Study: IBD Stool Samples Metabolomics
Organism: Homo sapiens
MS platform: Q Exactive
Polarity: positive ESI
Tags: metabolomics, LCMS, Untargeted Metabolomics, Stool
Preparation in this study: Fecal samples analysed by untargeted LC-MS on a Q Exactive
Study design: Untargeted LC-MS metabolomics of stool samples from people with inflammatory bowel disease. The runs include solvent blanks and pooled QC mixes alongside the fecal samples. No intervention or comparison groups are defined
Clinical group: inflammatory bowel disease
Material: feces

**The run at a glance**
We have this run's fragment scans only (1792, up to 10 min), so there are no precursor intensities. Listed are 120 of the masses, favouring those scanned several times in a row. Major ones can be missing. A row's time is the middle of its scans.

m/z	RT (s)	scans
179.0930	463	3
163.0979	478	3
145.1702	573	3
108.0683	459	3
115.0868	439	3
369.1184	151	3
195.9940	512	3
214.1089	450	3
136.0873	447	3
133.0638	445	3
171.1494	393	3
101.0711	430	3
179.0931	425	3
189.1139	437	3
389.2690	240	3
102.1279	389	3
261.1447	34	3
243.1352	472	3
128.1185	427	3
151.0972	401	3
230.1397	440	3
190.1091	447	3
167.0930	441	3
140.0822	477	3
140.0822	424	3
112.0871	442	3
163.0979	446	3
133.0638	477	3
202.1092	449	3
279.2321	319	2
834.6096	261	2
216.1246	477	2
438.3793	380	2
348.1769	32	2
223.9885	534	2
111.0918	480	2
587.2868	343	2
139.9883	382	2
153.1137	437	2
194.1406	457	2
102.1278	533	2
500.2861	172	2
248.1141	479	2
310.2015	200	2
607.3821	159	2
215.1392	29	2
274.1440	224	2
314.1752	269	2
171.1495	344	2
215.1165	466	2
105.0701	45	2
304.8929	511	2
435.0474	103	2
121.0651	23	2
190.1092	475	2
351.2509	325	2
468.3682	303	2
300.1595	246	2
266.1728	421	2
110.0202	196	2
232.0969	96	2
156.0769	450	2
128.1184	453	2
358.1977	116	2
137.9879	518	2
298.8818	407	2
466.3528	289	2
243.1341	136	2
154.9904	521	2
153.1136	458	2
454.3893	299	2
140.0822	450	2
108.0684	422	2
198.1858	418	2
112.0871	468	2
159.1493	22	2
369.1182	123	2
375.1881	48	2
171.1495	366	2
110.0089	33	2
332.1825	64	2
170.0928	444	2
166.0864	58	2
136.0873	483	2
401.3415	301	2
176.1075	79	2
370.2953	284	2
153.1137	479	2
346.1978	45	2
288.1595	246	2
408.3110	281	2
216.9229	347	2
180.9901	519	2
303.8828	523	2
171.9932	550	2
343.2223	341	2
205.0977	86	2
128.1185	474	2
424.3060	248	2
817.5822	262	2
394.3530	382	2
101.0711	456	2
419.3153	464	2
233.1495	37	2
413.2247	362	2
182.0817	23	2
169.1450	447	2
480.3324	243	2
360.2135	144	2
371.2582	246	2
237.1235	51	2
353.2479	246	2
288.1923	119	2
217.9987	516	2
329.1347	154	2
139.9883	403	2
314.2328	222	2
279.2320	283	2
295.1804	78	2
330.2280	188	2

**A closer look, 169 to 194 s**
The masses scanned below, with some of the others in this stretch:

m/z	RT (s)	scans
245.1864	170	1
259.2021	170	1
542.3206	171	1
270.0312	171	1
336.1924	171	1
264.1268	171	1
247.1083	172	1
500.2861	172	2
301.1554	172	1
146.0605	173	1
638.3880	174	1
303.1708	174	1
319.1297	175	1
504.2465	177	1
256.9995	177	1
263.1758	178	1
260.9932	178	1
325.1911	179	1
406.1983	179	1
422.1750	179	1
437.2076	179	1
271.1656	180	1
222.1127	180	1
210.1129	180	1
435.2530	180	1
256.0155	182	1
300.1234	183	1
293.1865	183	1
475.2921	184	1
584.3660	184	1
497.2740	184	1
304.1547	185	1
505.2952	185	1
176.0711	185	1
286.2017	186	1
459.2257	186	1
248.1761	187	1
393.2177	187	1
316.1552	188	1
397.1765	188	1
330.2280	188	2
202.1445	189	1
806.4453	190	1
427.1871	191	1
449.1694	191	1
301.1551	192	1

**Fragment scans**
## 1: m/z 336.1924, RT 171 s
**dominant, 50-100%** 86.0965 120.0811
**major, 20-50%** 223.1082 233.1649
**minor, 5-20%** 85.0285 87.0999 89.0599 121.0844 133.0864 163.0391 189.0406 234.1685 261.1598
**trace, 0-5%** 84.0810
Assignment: Likely formula C17H25N3O4 ([M+H]+, ion C17H26N3O4+).
Structure candidates for C17H25N3O4 [M+H]+, most likely first: Ile-Phe-Gly, CCC(C)C(N)C(=O)NC(Cc1ccccc1)C(=O)NCC(=O)O 0.48; other 0.52
Peak assignments: 261.1598 C15H21N2O2+; 233.1649 C14H21N2O+; 223.1082 C11H15N2O3+; 163.0391 C9H7O3+; 120.0811 C8H10N+; 86.0965 C5H12N+; 85.0285 C4H5O2+

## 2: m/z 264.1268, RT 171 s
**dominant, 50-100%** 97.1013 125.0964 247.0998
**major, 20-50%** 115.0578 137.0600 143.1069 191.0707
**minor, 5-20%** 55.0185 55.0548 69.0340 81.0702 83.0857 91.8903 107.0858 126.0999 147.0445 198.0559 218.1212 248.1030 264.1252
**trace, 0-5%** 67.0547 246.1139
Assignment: The ion is C11H22NO4S+.
Peak assignments: 264.1252 C11H22NO4S+ (precursor); 247.0998 C11H19O4S+; 218.1212 C10H20NO2S+; 143.1069 C8H15O2+; 137.0600 C8H9O2+; 125.0964 C8H13O+; 115.0578 C6H11S+; 107.0858 C8H11+; 97.1013 C7H13+; 83.0857 C6H11+; 81.0702 C6H9+; 69.0340 C4H5O+; 67.0547 C5H7+; 55.0548 C4H7+; 55.0185 C3H3O+

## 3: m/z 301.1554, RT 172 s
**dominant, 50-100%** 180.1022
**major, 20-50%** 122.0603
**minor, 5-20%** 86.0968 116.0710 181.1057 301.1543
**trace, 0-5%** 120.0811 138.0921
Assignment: The ion is C17H21N2O3+.
Peak assignments: 301.1543 C17H21N2O3+ (precursor); 180.1022 C10H14NO2+; 122.0603 C7H8NO+; 116.0710 C5H10NO2+; 86.0968 C5H12N+

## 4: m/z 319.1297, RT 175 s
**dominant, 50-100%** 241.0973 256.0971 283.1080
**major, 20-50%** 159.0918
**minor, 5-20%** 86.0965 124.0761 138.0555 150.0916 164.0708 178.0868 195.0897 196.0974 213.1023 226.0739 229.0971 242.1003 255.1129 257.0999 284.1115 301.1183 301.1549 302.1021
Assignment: Likely formula C16H18N2O5 ([M+H]+, ion C16H19N2O5+).
Structure candidates for C16H18N2O5 [M+H]+, most likely first: C=CC1=C(C)C(=O)NC1(O)C=C1NC(=O)C(CCC(=O)O)=C1C 0.19; C=CC1=C(C)C(=O)NC1=CC1(O)NC(=O)C(CCC(=O)O)=C1C 0.08; C=CC1=C(C)C(O)(C=C2NC(=O)C(CCC(=O)O)=C2C)NC1=O 0.06; other 0.67
Peak assignments: 302.1021 C16H16NO5+; 301.1183 C16H17N2O4+; 283.1080 C16H15N2O3+; 256.0971 C15H14NO3+; 255.1129 C15H15N2O2+; 241.0973 C14H13N2O2+; 229.0971 C13H13N2O2+; 226.0739 C13H10N2O2+•; 213.1023 C13H13N2O+; 196.0974 C10H14NO3+; 195.0897 C10H13NO3+•; 178.0868 C10H12NO2+; 164.0708 C9H10NO2+; 159.0918 C10H11N2+; 150.0916 C9H12NO+; 138.0555 C7H8NO2+; 124.0761 C7H10NO+; 86.0965 C5H12N+

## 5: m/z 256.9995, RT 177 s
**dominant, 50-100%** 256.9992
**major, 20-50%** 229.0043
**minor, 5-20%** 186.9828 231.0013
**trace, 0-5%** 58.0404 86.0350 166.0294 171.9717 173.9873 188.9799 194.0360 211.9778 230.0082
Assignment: Likely formula C9H6Cl2N4O ([M+H]+, ion C9H7Cl2N4O+). Class: Benzene and substituted derivatives.
Structure candidates for C9H6Cl2N4O [M+H]+, most likely first: 3-amino-6-(2,3-dichlorophenyl)-4H-1,2,4-triazin-5-one, Nc1nnc(-c2cccc(Cl)c2Cl)c(=O)[nH]1 0.48; other 0.52
Peak assignments: 256.9992 C9H7Cl2N4O+ (precursor); 229.0043 C8H7Cl2N4+; 211.9778 C8H4Cl2N3+; 186.9828 C7H5Cl2N2+; 171.9717 C7H4Cl2N+; 166.0294 C8H7ClN2+•

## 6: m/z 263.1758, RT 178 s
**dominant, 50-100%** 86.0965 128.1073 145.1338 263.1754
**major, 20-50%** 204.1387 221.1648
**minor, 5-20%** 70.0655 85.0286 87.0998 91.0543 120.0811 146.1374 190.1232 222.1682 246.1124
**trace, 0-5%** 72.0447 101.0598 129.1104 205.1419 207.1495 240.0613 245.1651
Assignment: [M+H]+ of C15H22N2O2, probably N1-acetyl-N7-phenylacetyl cadaverine, CC(=O)NCCCCCNC(=O)Cc1ccccc1.
Structure candidates for C15H22N2O2 [M+H]+, most likely first: N1-acetyl-N7-phenylacetyl cadaverine, CC(=O)NCCCCCNC(=O)Cc1ccccc1 0.74; other 0.26
Peak assignments: 263.1754 C15H23N2O2+ (precursor); 245.1651 C15H21N2O+; 221.1648 C13H21N2O+; 207.1495 C12H19N2O+; 204.1387 C13H18NO+ (piece *CCCCCNC(=O)Cc1ccccc1); 190.1232 C12H16NO+ (piece *CCCCNC(=O)Cc1ccccc1); 145.1338 C7H17N2O+ (piece *NCCCCCNC(C)=O); 128.1073 C7H14NO+ (piece *CCCCCNC(C)=O); 120.0811 C8H10N+; 101.0598 C5H9O2+; 91.0543 C7H7+ benzyl/tropylium; 86.0965 C5H12N+; 85.0286 C4H5O2+; 72.0447 C3H6NO+; 70.0655 C4H8N+

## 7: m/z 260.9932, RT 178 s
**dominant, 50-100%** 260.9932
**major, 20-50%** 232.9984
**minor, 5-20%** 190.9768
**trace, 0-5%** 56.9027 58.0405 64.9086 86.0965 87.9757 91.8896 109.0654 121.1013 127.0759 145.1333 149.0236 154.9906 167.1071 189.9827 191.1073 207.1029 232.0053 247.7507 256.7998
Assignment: Mass differences fit CO to 232.9984. No formula scored well. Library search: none.

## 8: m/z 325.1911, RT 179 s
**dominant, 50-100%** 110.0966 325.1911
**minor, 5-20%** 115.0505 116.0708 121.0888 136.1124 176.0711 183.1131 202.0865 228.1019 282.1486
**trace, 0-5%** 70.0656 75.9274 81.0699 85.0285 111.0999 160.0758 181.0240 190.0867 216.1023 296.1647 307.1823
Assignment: The ion is C20H25N2O2+.
Peak assignments: 325.1911 C20H25N2O2+ (precursor); 307.1823 C20H23N2O+; 296.1647 C19H22NO2+; 282.1486 C18H20NO2+; 228.1019 C14H14NO2+; 216.1023 C13H14NO2+; 202.0865 C12H12NO2+; 190.0867 C11H12NO2+; 183.1131 C9H15N2O2+; 176.0711 C10H10NO2+; 160.0758 C10H10NO+; 136.1124 C9H14N+; 116.0708 C5H10NO2+; 115.0505 C4H7N2O2+; 110.0966 C7H12N+; 85.0285 C4H5O2+; 81.0699 C6H9+; 70.0656 C4H8N+

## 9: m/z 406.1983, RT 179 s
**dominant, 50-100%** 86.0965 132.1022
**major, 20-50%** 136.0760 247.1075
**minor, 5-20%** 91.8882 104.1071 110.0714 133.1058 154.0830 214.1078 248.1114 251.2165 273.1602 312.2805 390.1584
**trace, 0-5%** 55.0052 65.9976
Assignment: By mass alone: 136.0760 C8H10NO+, 132.1022 C6H14NO2+, 110.0714 C5H8N3+, 104.1071 C5H14NO+, 86.0965 C5H12N+. Possible markers: 136.0760 (tyrosine immonium), 86.0965 (leucine or isoleucine immonium). Tentative formulas, best first: C20H28N3O6+, score 0.23. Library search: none.

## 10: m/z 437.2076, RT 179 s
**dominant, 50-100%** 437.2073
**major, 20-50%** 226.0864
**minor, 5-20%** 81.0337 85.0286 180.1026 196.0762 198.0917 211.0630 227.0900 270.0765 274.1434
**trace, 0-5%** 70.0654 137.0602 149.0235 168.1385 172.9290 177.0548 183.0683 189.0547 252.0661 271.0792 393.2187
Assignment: Likely formula C25H28N2O5 ([M+H]+, ion C25H29N2O5+).
Peak assignments: 437.2073 C25H29N2O5+ (precursor); 393.2187 C24H29N2O3+; 274.1434 C16H20NO3+; 270.0765 C15H12NO4+; 252.0661 C15H10NO3+; 226.0864 C14H12NO2+; 211.0630 C13H9NO2+•; 198.0917 C13H12NO+; 196.0762 C13H10NO+; 189.0547 C11H9O3+; 180.1026 C10H14NO2+; 177.0548 C10H9O3+; 168.1385 C10H18NO+; 149.0235 C8H5O3+; 137.0602 C8H9O2+; 85.0286 C4H5O2+; 81.0337 C5H5O+; 70.0654 C4H8N+

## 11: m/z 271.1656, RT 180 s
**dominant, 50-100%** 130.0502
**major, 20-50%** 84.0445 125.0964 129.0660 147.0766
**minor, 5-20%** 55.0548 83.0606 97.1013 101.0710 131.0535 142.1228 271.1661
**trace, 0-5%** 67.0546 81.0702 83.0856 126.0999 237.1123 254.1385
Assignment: Likely formula C13H22N2O4 ([M+H]+, ion C13H23N2O4+). Class: Carboxylic acids and derivatives.
Peak assignments: 271.1661 C13H23N2O4+ (precursor); 147.0766 C5H11N2O3+; 142.1228 C8H16NO+; 130.0502 C5H8NO3+; 129.0660 C5H9N2O2+; 125.0964 C8H13O+; 101.0710 C4H9N2O+; 97.1013 C7H13+; 84.0445 C4H6NO+; 83.0606 C4H7N2+; 55.0548 C4H7+

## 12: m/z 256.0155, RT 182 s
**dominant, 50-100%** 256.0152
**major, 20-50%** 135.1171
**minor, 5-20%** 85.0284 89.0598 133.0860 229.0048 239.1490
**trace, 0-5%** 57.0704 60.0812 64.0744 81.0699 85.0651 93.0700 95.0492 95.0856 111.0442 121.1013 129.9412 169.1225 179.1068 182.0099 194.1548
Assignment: Mass differences fit HCN to 229.0048. No formula scored well. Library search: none.

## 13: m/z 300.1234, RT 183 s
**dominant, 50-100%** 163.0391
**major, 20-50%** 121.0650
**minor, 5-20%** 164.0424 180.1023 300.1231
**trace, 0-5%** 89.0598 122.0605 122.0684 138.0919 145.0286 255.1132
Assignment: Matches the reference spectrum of n-trans-caffeoyltyramine. Formula C17H17NO4, ion [M+H]+, structure O=C(C=Cc1ccc(O)c(O)c1)NCCc1ccc(O)cc1.
Peak assignments: 300.1231 C17H18NO4+ (precursor); 163.0391 C9H7O3+ caffeoyl acylium; 145.0286 C9H5O2+; 138.0919 C8H12NO+ (piece *NCCc1ccc(O)cc1); 121.0650 C8H9O+ (piece *CCc1ccc(O)cc1)

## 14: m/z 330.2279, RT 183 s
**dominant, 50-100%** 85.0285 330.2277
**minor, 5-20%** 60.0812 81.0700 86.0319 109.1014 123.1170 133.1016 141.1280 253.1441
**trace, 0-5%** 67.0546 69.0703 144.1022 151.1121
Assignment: [M+H]+ of CAR 10:1;O, C17H31NO5 (rule-based lipid annotation).
Peak assignments: 330.2277 C17H32NO5+ (precursor); 253.1441 C14H21O4+; 151.1121 C10H15O+; 141.1280 C9H17O+; 133.1016 C10H13+; 123.1170 C9H15+; 109.1014 C8H13+; 85.0285 C4H5O2+; 81.0700 C6H9+; 69.0703 C5H9+; 60.0812 C3H10N+

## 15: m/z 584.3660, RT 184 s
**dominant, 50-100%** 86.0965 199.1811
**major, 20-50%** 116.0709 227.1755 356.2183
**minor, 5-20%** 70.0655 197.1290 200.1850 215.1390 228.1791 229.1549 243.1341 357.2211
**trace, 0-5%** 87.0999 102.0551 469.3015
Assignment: Likely formula C28H49N5O8 ([M+H]+, ion C28H50N5O8+).
Peak assignments: 356.2183 C17H30N3O5+; 243.1341 C11H19N2O4+; 229.1549 C11H21N2O3+; 227.1755 C12H23N2O2+; 215.1390 C10H19N2O3+; 199.1811 C11H23N2O+; 197.1290 C10H17N2O2+; 116.0709 C5H10NO2+; 102.0551 C4H8NO2+; 86.0965 C5H12N+; 70.0655 C4H8N+

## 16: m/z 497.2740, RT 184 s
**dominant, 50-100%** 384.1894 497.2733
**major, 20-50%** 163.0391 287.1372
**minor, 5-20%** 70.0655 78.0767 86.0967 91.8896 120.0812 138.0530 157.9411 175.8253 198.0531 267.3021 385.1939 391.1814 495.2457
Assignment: Likely formula C25H38N4O5 ([M+Na]+, ion C25H38N4NaO5+). Class: Polypeptides.
Structure candidates for C25H38N4O5 [M+Na]+, most likely first: CCC(C)C(NC(=O)C1CCCN1C(=O)C(Cc1ccccc1)NC(=O)C(N)C(C)C)C(=O)O (in silico) 0.07; CC(C)CC(NC(=O)C1CCCN1C(=O)C(Cc1ccccc1)NC(=O)C(N)C(C)C)C(=O)O (in silico) 0.06; other 0.87
Peak assignments: 497.2733 C25H38N4NaO5+ (precursor); 384.1894 C19H27N3NaO4+; 287.1372 C14H20N2NaO3+; 198.0531 C10H9NNaO2+; 163.0391 C9H7O3+; 138.0530 C5H9NNaO2+; 120.0812 C8H10N+; 86.0967 C5H12N+; 70.0655 C4H8N+

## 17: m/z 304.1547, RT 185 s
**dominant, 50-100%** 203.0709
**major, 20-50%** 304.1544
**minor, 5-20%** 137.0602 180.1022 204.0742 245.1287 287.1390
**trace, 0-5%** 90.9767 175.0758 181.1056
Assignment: Likely formula C17H21NO4 ([M+H]+, ion C17H22NO4+).
Structure candidates for C17H21NO4 [M+H]+, most likely first: COc1cc(C=CC=CC(=O)N2CCC(O)CC2)ccc1O (in silico) 0.12; other 0.88
Peak assignments: 304.1544 C17H22NO4+ (precursor); 203.0709 C12H11O3+; 180.1022 C10H14NO2+; 137.0602 C8H9O2+

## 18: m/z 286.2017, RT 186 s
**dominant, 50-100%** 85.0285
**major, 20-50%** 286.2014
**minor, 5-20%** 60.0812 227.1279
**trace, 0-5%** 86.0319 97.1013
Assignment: The ion is C15H28NO4+. Class: Fatty Acyls.
Peak assignments: 286.2014 C15H28NO4+ (precursor); 227.1279 C12H19O4+; 97.1013 C7H13+; 85.0285 C4H5O2+; 60.0812 C3H10N+

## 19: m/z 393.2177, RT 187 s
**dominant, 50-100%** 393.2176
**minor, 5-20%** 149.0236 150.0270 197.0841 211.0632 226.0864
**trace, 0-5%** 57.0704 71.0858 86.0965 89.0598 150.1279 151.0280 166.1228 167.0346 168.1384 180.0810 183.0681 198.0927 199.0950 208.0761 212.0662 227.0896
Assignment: Ion formula probably C24H29N2O3+.
Peak assignments: 393.2176 C24H29N2O3+ (precursor); 226.0864 C14H12NO2+; 211.0632 C13H9NO2+•; 208.0761 C14H10NO+; 197.0841 C13H11NO+•; 183.0681 C12H9NO+•; 168.1384 C10H18NO+; 166.1228 C10H16NO+; 150.1279 C10H16N+; 149.0236 C8H5O3+; 86.0965 C5H12N+; 71.0858 C5H11+; 57.0704 C4H9+

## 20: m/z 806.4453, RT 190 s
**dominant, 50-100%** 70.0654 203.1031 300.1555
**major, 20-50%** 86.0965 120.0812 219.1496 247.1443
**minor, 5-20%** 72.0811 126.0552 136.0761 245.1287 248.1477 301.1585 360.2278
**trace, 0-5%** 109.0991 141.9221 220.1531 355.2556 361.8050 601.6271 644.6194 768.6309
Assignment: Likely formula C42H59N7O9 ([M+H]+, ion C42H60N7O9+). Class: Polypeptides.
Peak assignments: 355.2556 C14H35N4O6+; 300.1555 C13H22N3O5+; 247.1443 C14H19N2O2+; 245.1287 C14H17N2O2+; 219.1496 C13H19N2O+; 203.1031 C8H15N2O4+; 136.0761 C8H10NO+; 126.0552 C6H8NO2+; 120.0812 C8H10N+; 86.0965 C5H12N+; 72.0811 C4H10N+; 70.0654 C4H8N+

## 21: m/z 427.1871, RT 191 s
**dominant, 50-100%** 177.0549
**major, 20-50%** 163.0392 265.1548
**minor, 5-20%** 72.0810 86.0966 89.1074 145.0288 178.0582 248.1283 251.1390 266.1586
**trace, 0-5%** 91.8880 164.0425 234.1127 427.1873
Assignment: Likely formula C23H26N2O6 ([M+H]+, ion C23H27N2O6+).
Structure candidates for C23H26N2O6 [M+H]+, most likely first: COc1cc(C=CC(=O)NCCCCNC(=O)C=Cc2ccc(O)c(O)c2)ccc1O (in silico) 0.20; other 0.80
Peak assignments: 427.1873 C23H27N2O6+ (precursor); 265.1548 C14H21N2O3+; 251.1390 C13H19N2O3+; 248.1283 C14H18NO3+; 177.0549 C10H9O3+; 163.0392 C9H7O3+; 145.0288 C9H5O2+; 89.1074 C4H13N2+; 86.0966 C5H12N+; 72.0810 C4H10N+

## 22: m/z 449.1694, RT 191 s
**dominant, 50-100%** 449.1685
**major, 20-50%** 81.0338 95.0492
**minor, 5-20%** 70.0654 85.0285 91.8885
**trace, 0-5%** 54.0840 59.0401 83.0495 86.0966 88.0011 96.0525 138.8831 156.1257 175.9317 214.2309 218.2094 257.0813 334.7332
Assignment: Elutes with scan 21, and the two masses fit one molecule, C23H26N2O6, as [M+H]+ there and [M+Na]+ here. The ion is then C23H26N2NaO6+.
Peak assignments: 449.1685 C23H26N2NaO6+ (precursor); 257.0813 C15H13O4+; 95.0492 C6H7O+; 86.0966 C5H12N+; 85.0285 C4H5O2+; 83.0495 C5H7O+; 81.0338 C5H5O+; 70.0654 C4H8N+

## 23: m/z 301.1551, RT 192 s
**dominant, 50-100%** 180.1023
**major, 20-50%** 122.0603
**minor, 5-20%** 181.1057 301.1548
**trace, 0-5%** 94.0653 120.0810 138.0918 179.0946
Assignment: The ion is C17H21N2O3+.
Peak assignments: 301.1548 C17H21N2O3+ (precursor); 180.1023 C10H14NO2+; 122.0603 C7H8NO+

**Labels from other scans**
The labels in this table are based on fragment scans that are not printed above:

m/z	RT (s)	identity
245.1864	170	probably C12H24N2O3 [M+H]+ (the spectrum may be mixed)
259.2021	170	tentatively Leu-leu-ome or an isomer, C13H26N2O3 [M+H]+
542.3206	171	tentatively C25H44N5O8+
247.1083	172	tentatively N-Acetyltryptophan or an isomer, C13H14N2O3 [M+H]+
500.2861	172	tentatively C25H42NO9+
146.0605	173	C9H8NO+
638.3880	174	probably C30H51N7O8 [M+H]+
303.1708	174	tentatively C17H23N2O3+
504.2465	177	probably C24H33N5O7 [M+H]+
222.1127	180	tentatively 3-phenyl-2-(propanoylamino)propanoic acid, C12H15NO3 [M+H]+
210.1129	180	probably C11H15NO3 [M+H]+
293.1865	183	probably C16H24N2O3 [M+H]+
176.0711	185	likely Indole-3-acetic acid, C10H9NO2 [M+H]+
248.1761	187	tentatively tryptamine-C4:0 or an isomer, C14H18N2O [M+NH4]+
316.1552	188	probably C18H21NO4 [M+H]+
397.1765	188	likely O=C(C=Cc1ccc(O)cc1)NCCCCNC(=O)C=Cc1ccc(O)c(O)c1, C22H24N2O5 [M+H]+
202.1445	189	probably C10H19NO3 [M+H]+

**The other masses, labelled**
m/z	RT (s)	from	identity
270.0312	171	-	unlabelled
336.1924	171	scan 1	probably C17H25N3O4 [M+H]+
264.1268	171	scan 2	C11H22NO4S+
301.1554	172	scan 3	C17H21N2O3+
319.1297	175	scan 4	probably C16H18N2O5 [M+H]+
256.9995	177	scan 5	probably C9H6Cl2N4O [M+H]+
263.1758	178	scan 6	likely N1-acetyl-N7-phenylacetyl cadaverine, C15H22N2O2 [M+H]+
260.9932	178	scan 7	unlabelled
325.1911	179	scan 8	C20H25N2O2+
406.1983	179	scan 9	unlabelled
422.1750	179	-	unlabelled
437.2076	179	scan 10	probably C25H28N2O5 [M+H]+
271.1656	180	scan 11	probably C13H22N2O4 [M+H]+
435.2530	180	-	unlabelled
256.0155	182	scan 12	unlabelled
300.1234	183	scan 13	putatively n-trans-caffeoyltyramine, C17H17NO4 [M+H]+
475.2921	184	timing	probably [M+H]+ of the molecule that gives 497.2740 (C25H38N4O5)
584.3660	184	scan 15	probably C28H49N5O8 [M+H]+
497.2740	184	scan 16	probably C25H38N4O5 [M+Na]+
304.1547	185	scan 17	probably C17H21NO4 [M+H]+
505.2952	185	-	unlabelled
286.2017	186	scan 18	C15H28NO4+
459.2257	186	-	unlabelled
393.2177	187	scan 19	tentatively C24H29N2O3+
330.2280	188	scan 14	CAR 10:1;O, C17H31NO5 [M+H]+
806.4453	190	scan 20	probably C42H59N7O9 [M+H]+
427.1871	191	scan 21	probably C23H26N2O6 [M+H]+
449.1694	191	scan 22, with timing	probably [M+Na]+ of the molecule that gives 427.1871 (C23H26N2O6)
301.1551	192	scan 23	C17H21N2O3+

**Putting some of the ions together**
- At 184 s, 2 masses probably come from one molecule, C25H38N4O5: 497.2740 [M+Na]+ and 475.2921 [M+H]+.
- At 191 s, 2 masses probably come from one molecule, C23H26N2O6: 427.1871 [M+H]+ and 449.1694 [M+Na]+.